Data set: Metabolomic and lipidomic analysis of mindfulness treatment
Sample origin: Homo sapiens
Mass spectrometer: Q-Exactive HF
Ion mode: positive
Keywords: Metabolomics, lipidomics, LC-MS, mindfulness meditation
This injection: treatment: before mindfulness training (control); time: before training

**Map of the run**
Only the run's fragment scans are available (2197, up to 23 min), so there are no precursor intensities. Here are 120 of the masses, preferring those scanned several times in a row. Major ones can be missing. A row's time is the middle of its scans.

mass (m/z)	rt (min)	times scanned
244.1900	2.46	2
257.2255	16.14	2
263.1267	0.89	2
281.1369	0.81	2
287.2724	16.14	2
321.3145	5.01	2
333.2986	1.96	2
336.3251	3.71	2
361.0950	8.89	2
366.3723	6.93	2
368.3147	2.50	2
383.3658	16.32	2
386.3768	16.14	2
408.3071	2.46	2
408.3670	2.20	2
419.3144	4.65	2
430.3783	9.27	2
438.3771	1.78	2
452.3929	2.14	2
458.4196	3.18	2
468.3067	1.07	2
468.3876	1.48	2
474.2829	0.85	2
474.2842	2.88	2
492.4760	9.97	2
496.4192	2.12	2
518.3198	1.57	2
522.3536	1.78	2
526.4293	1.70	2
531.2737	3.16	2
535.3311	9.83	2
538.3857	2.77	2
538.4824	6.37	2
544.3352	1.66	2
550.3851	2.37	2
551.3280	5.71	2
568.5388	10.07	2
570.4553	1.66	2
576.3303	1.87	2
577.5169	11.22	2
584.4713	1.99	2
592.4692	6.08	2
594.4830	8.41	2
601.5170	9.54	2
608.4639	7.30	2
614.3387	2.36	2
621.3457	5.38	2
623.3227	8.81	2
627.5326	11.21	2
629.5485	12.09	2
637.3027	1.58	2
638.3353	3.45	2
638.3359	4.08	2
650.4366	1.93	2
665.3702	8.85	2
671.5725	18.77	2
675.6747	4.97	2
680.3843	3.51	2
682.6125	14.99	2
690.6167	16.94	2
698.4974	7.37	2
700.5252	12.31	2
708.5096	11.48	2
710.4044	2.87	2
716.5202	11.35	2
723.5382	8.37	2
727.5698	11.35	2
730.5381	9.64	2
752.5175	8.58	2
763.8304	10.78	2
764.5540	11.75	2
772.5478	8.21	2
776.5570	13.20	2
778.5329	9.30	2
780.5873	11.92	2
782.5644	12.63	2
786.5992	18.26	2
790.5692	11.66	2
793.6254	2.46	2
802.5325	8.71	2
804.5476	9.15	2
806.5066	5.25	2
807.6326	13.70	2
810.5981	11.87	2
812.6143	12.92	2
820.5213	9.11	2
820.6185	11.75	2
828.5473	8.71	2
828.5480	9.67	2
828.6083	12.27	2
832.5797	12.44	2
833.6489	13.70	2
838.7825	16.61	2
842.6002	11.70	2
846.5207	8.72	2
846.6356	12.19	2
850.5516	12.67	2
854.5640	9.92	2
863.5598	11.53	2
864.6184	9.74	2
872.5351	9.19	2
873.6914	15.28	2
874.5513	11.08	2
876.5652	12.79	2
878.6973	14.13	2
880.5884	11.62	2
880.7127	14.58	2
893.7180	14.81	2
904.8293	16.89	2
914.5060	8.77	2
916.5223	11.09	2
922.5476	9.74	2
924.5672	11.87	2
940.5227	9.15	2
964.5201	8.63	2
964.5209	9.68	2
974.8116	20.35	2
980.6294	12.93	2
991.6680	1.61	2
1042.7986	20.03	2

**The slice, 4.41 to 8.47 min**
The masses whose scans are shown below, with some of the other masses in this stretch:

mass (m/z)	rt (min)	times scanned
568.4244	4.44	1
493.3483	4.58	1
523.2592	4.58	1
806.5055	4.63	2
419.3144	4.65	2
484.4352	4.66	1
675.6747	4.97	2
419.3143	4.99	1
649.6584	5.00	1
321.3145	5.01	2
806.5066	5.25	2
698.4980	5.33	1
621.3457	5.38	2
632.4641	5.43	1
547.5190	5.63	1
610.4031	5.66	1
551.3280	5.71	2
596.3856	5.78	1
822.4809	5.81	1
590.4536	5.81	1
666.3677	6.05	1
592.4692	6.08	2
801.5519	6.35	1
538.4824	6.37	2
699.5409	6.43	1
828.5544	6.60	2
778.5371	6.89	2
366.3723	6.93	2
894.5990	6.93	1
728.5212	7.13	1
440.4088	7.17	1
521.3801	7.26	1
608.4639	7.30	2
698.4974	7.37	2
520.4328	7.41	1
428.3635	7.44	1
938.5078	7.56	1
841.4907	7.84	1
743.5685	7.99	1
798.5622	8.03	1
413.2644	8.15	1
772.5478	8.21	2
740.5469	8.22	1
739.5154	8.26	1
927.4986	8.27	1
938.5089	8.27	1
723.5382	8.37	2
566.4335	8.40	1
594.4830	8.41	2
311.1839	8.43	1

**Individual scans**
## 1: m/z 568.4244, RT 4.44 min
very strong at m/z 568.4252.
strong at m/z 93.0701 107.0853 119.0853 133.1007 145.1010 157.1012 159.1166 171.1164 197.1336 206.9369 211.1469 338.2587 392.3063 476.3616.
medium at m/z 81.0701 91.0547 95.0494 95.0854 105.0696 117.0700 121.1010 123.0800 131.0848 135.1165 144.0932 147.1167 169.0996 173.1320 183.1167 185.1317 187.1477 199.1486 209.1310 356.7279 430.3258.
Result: By mass alone: 173.1320 C13H17+, 171.1164 C13H15+, 159.1166 C12H15+, 157.1012 C12H13+, 147.1167 C11H15+, 145.1010 C11H13+, 135.1165 C10H15+, 133.1007 C10H13+, 121.1010 C9H13+, 119.0853 C9H11+, 117.0700 C9H9+, 107.0853 C8H11+, 105.0696 C8H9+, 95.0854 C7H11+, 95.0494 C6H7O+, 93.0701 C7H9+, 91.0547 C7H7+, 81.0701 C6H9+. No formula scored well. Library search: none.

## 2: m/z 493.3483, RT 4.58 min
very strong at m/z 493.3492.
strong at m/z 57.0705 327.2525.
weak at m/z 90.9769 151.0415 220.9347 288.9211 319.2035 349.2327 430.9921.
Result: Tentative composition C27H50NaO6+.
Fragment ions:
493.3492 = C27H50NaO6+ (precursor)
327.2525 = C19H35O4+ (loss of C8H15NaO2)
57.0705 = C4H9+

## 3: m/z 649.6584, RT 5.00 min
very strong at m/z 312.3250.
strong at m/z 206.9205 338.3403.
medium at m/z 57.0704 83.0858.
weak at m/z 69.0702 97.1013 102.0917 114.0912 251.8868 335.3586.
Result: Tentative composition C42H85N2O2+. Likely class: Fatty Acyls.
Fragment ions:
312.3250 = C20H42NO+
83.0858 = C6H11+
57.0704 = C4H9+

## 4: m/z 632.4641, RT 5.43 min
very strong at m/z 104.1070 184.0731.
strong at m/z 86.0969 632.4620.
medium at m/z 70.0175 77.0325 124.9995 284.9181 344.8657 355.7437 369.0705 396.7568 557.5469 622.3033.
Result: Tentatively the lipid LPC 26:2 (C34H66NO7P, [M+H]+).
Fragment ions:
632.4620 = C34H67NO7P+ (precursor)
184.0731 = C5H15NO4P+
124.9995 = C2H6O4P+
104.1070 = C5H14NO+
86.0969 = C5H12N+

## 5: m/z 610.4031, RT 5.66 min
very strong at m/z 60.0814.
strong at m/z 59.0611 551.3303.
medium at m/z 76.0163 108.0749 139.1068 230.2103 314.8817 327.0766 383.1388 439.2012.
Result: Mass differences fit C3H9N to 551.3303. By mass alone: 60.0814 C3H10N+. No formula scored well. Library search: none.

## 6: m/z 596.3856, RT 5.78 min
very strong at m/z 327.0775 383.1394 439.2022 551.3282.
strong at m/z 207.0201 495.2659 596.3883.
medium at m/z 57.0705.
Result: Mass differences fit C2H7N to 551.3282. By mass alone: 57.0705 C4H9+. No formula scored well. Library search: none.

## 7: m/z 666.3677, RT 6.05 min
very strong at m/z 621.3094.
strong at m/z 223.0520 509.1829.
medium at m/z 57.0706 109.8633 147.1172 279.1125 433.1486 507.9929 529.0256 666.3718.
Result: By mass alone: 147.1172 C11H15+, 57.0706 C4H9+. No formula scored well. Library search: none.

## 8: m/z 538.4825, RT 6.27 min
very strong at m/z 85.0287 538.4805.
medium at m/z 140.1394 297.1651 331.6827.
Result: Tentative composition C33H64NO4+. Likely class: Fatty Acyls.
Fragment ions:
538.4805 = C33H64NO4+ (precursor)
85.0287 = C4H5O2+

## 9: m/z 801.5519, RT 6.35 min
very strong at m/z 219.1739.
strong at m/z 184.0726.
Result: Tentative composition C48H73N4O6+.
Fragment ions:
219.1739 = C15H23O+

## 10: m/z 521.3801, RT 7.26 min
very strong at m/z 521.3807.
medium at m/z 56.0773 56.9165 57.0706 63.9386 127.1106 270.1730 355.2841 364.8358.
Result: Tentative composition C29H54NaO6+.

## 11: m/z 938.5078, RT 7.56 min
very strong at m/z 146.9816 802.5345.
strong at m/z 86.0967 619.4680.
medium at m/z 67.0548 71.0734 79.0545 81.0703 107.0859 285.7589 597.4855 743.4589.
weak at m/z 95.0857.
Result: By mass alone: 86.0967 C5H12N+, 81.0703 C6H9+, 79.0545 C6H7+. No formula scored well. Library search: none.

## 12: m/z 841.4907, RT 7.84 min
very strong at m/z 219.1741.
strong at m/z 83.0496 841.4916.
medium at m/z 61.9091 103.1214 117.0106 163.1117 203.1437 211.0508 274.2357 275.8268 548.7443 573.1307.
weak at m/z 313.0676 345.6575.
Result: By mass alone: 163.1117 C11H15O+, 83.0496 C5H7O+. No formula scored well. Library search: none.

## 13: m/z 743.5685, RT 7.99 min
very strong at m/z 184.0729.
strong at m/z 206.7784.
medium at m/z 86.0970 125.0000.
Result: By mass alone: 86.0970 C5H12N+. Formula candidates: C41H80N2O7P+, score 0.22. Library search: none.

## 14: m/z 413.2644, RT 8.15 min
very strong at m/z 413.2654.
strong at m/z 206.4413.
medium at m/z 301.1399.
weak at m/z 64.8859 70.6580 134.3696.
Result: Tentative composition C24H38NaO4+. A better scan would help confirm this.

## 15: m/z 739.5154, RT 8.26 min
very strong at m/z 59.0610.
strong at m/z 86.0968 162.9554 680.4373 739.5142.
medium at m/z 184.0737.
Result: By mass alone: 86.0968 C5H12N+, 59.0610 C2H7N2+. No formula scored well. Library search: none.

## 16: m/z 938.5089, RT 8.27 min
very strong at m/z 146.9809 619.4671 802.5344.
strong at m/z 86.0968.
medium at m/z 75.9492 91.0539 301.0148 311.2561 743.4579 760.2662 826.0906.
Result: By mass alone: 91.0539 C7H7+, 86.0968 C5H12N+. No formula scored well. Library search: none.

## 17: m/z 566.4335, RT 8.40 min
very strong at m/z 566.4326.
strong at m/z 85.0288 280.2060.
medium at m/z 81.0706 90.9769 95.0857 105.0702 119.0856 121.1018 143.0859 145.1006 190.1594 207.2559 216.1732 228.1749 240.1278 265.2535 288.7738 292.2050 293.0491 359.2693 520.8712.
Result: By mass alone: 145.1006 C11H13+, 143.0859 C11H11+, 121.1018 C9H13+, 119.0856 C9H11+, 105.0702 C8H9+, 95.0857 C7H11+, 85.0288 C4H5O2+, 81.0706 C6H9+. No formula scored well. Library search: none.

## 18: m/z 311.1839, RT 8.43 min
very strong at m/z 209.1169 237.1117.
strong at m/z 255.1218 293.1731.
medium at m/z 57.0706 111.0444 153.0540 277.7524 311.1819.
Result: Ion C17H27O5+, likely [M+H]+ of C17H26O5; structure open.
Fragment ions:
311.1819 = C17H27O5+ (precursor)
237.1117 = C13H17O4+ (loss of C4H10O)
209.1169 = C12H17O3+ (loss of C5H10O2)
153.0540 = C8H9O3+ (loss of C9H18O2)
111.0444 = C6H7O2+
57.0706 = C4H9+

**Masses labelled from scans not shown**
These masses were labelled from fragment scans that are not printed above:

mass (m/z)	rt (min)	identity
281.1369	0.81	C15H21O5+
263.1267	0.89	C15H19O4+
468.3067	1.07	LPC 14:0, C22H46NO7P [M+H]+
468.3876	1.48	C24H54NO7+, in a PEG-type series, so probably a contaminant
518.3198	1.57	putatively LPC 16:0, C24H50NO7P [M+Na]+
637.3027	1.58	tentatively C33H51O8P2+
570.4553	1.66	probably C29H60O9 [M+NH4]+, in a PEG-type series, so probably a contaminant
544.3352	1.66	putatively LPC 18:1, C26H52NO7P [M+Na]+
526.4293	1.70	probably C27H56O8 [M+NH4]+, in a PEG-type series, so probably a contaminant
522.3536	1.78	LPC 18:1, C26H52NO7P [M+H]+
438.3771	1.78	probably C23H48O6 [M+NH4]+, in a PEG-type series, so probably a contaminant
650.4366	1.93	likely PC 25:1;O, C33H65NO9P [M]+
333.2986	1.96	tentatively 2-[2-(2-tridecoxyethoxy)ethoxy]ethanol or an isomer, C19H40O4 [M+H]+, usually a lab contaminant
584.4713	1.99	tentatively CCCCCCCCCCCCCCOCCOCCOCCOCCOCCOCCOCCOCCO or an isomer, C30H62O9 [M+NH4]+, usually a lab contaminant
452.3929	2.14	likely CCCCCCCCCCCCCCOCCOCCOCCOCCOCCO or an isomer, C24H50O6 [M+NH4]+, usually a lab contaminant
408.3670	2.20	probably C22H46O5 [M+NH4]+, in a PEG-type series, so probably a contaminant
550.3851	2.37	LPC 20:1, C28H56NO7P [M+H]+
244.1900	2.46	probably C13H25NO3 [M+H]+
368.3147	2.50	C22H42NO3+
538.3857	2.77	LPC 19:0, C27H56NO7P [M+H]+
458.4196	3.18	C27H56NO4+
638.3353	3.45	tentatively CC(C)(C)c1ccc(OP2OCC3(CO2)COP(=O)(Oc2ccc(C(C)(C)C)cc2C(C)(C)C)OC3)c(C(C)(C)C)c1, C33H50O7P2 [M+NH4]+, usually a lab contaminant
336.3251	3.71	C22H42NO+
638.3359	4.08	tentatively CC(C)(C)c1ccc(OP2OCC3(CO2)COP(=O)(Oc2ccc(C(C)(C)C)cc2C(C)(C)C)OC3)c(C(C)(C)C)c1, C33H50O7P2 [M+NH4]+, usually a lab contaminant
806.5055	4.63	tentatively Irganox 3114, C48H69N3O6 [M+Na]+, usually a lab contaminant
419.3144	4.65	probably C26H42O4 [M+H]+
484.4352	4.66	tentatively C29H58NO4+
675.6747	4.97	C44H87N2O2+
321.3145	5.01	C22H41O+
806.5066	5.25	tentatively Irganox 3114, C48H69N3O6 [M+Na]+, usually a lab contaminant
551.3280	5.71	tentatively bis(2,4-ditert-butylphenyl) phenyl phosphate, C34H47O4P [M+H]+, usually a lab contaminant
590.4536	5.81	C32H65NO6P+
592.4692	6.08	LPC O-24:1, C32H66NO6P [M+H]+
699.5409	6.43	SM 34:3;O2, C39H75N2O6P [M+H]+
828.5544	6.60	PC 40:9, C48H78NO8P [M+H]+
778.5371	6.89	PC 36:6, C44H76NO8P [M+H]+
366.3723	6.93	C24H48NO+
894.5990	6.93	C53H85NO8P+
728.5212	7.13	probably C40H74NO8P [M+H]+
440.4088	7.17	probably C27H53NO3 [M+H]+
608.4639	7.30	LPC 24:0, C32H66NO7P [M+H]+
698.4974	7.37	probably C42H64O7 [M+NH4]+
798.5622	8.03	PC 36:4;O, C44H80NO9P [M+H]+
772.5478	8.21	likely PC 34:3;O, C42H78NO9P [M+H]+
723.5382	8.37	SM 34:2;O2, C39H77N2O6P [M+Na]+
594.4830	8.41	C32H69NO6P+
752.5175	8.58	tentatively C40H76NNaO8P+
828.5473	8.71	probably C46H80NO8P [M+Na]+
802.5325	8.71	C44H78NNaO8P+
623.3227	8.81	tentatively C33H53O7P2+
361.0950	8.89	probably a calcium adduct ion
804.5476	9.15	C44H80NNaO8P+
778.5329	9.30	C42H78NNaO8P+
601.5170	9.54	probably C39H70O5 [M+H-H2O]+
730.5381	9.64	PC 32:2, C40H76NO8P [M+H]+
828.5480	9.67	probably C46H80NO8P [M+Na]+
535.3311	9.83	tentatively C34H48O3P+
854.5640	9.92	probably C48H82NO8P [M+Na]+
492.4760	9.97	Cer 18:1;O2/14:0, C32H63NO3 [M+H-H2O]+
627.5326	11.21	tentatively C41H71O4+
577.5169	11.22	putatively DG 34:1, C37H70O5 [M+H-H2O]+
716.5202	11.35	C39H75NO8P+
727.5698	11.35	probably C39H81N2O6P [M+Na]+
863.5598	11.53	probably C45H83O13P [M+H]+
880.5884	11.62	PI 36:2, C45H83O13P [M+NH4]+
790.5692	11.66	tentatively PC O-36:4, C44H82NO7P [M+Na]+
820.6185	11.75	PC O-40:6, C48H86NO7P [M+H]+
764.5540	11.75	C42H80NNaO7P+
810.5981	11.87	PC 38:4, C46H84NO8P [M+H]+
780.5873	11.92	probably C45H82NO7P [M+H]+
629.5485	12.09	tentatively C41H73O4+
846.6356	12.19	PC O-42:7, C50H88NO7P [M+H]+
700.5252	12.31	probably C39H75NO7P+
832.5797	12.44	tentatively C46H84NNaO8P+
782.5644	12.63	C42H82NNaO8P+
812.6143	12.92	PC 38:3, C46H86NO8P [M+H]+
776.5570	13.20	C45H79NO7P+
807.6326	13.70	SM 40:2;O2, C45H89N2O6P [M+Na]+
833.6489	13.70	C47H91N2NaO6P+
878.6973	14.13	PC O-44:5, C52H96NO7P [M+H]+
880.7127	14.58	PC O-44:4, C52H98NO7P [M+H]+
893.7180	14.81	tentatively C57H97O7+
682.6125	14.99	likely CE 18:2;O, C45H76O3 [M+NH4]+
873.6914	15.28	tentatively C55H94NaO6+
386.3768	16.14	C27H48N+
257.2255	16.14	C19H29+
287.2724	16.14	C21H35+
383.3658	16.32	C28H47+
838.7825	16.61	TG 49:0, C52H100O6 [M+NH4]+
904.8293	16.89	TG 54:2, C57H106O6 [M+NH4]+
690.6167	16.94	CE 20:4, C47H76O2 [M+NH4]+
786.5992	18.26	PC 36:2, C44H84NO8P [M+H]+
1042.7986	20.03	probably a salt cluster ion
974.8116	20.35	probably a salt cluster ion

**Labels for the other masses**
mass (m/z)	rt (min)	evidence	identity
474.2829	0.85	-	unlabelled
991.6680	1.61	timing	probably [2M+H]+ of the molecule that gives 518.3198 (putatively LPC 16:0)
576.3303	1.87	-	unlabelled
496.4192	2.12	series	likely a PEG-type polymer or detergent, in a series 44.026 Da apart in neutral mass
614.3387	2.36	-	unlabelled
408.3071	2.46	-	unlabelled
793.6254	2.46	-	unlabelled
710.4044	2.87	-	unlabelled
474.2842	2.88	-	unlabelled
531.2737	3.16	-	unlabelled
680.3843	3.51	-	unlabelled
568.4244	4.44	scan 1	unlabelled
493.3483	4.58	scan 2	tentatively C27H50NaO6+
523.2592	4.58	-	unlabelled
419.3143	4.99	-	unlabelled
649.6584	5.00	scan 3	tentatively C42H85N2O2+
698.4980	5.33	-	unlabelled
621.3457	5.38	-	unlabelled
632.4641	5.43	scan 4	tentatively LPC 26:2, C34H66NO7P [M+H]+
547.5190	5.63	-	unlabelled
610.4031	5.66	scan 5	unlabelled
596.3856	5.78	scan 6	unlabelled
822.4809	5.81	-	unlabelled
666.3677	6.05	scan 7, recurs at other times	unlabelled (perhaps background, or a peak's tail)
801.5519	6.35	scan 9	tentatively C48H73N4O6+
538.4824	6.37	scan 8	tentatively C33H64NO4+
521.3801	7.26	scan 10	tentatively C29H54NaO6+
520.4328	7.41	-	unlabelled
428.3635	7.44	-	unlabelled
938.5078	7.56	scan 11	unlabelled
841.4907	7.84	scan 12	unlabelled
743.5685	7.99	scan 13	unlabelled
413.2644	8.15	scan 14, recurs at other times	tentatively C24H38NaO4+ (perhaps background, or a peak's tail)
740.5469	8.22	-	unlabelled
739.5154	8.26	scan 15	unlabelled
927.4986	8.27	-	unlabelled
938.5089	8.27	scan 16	unlabelled
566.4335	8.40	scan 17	unlabelled
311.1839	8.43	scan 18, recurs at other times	probably C17H26O5 [M+H]+ (perhaps background, or a peak's tail)
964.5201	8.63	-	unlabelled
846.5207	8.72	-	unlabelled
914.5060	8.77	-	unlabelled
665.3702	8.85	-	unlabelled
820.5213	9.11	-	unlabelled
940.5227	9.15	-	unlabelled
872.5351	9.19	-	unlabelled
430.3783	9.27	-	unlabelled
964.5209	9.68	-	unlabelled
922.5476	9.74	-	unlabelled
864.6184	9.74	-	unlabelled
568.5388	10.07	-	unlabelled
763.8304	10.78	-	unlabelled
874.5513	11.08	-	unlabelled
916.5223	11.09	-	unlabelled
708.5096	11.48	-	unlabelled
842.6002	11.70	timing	probably [M+Na]+ of the molecule that gives 820.6185 (PC O-40:6)
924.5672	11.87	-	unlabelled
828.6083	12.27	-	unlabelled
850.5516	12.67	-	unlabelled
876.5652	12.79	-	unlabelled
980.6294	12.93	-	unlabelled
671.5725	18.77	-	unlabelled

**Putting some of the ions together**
- At 1.57 min, 2 masses probably come from one molecule, putatively LPC 16:0 (C24H50NO7P): 518.3198 [M+Na]+ and 991.6680 [2M+H]+.
- At 11.75 min, 2 masses probably come from one molecule, PC O-40:6 (C48H86NO7P): 820.6185 [M+H]+ and 842.6002 [M+Na]+.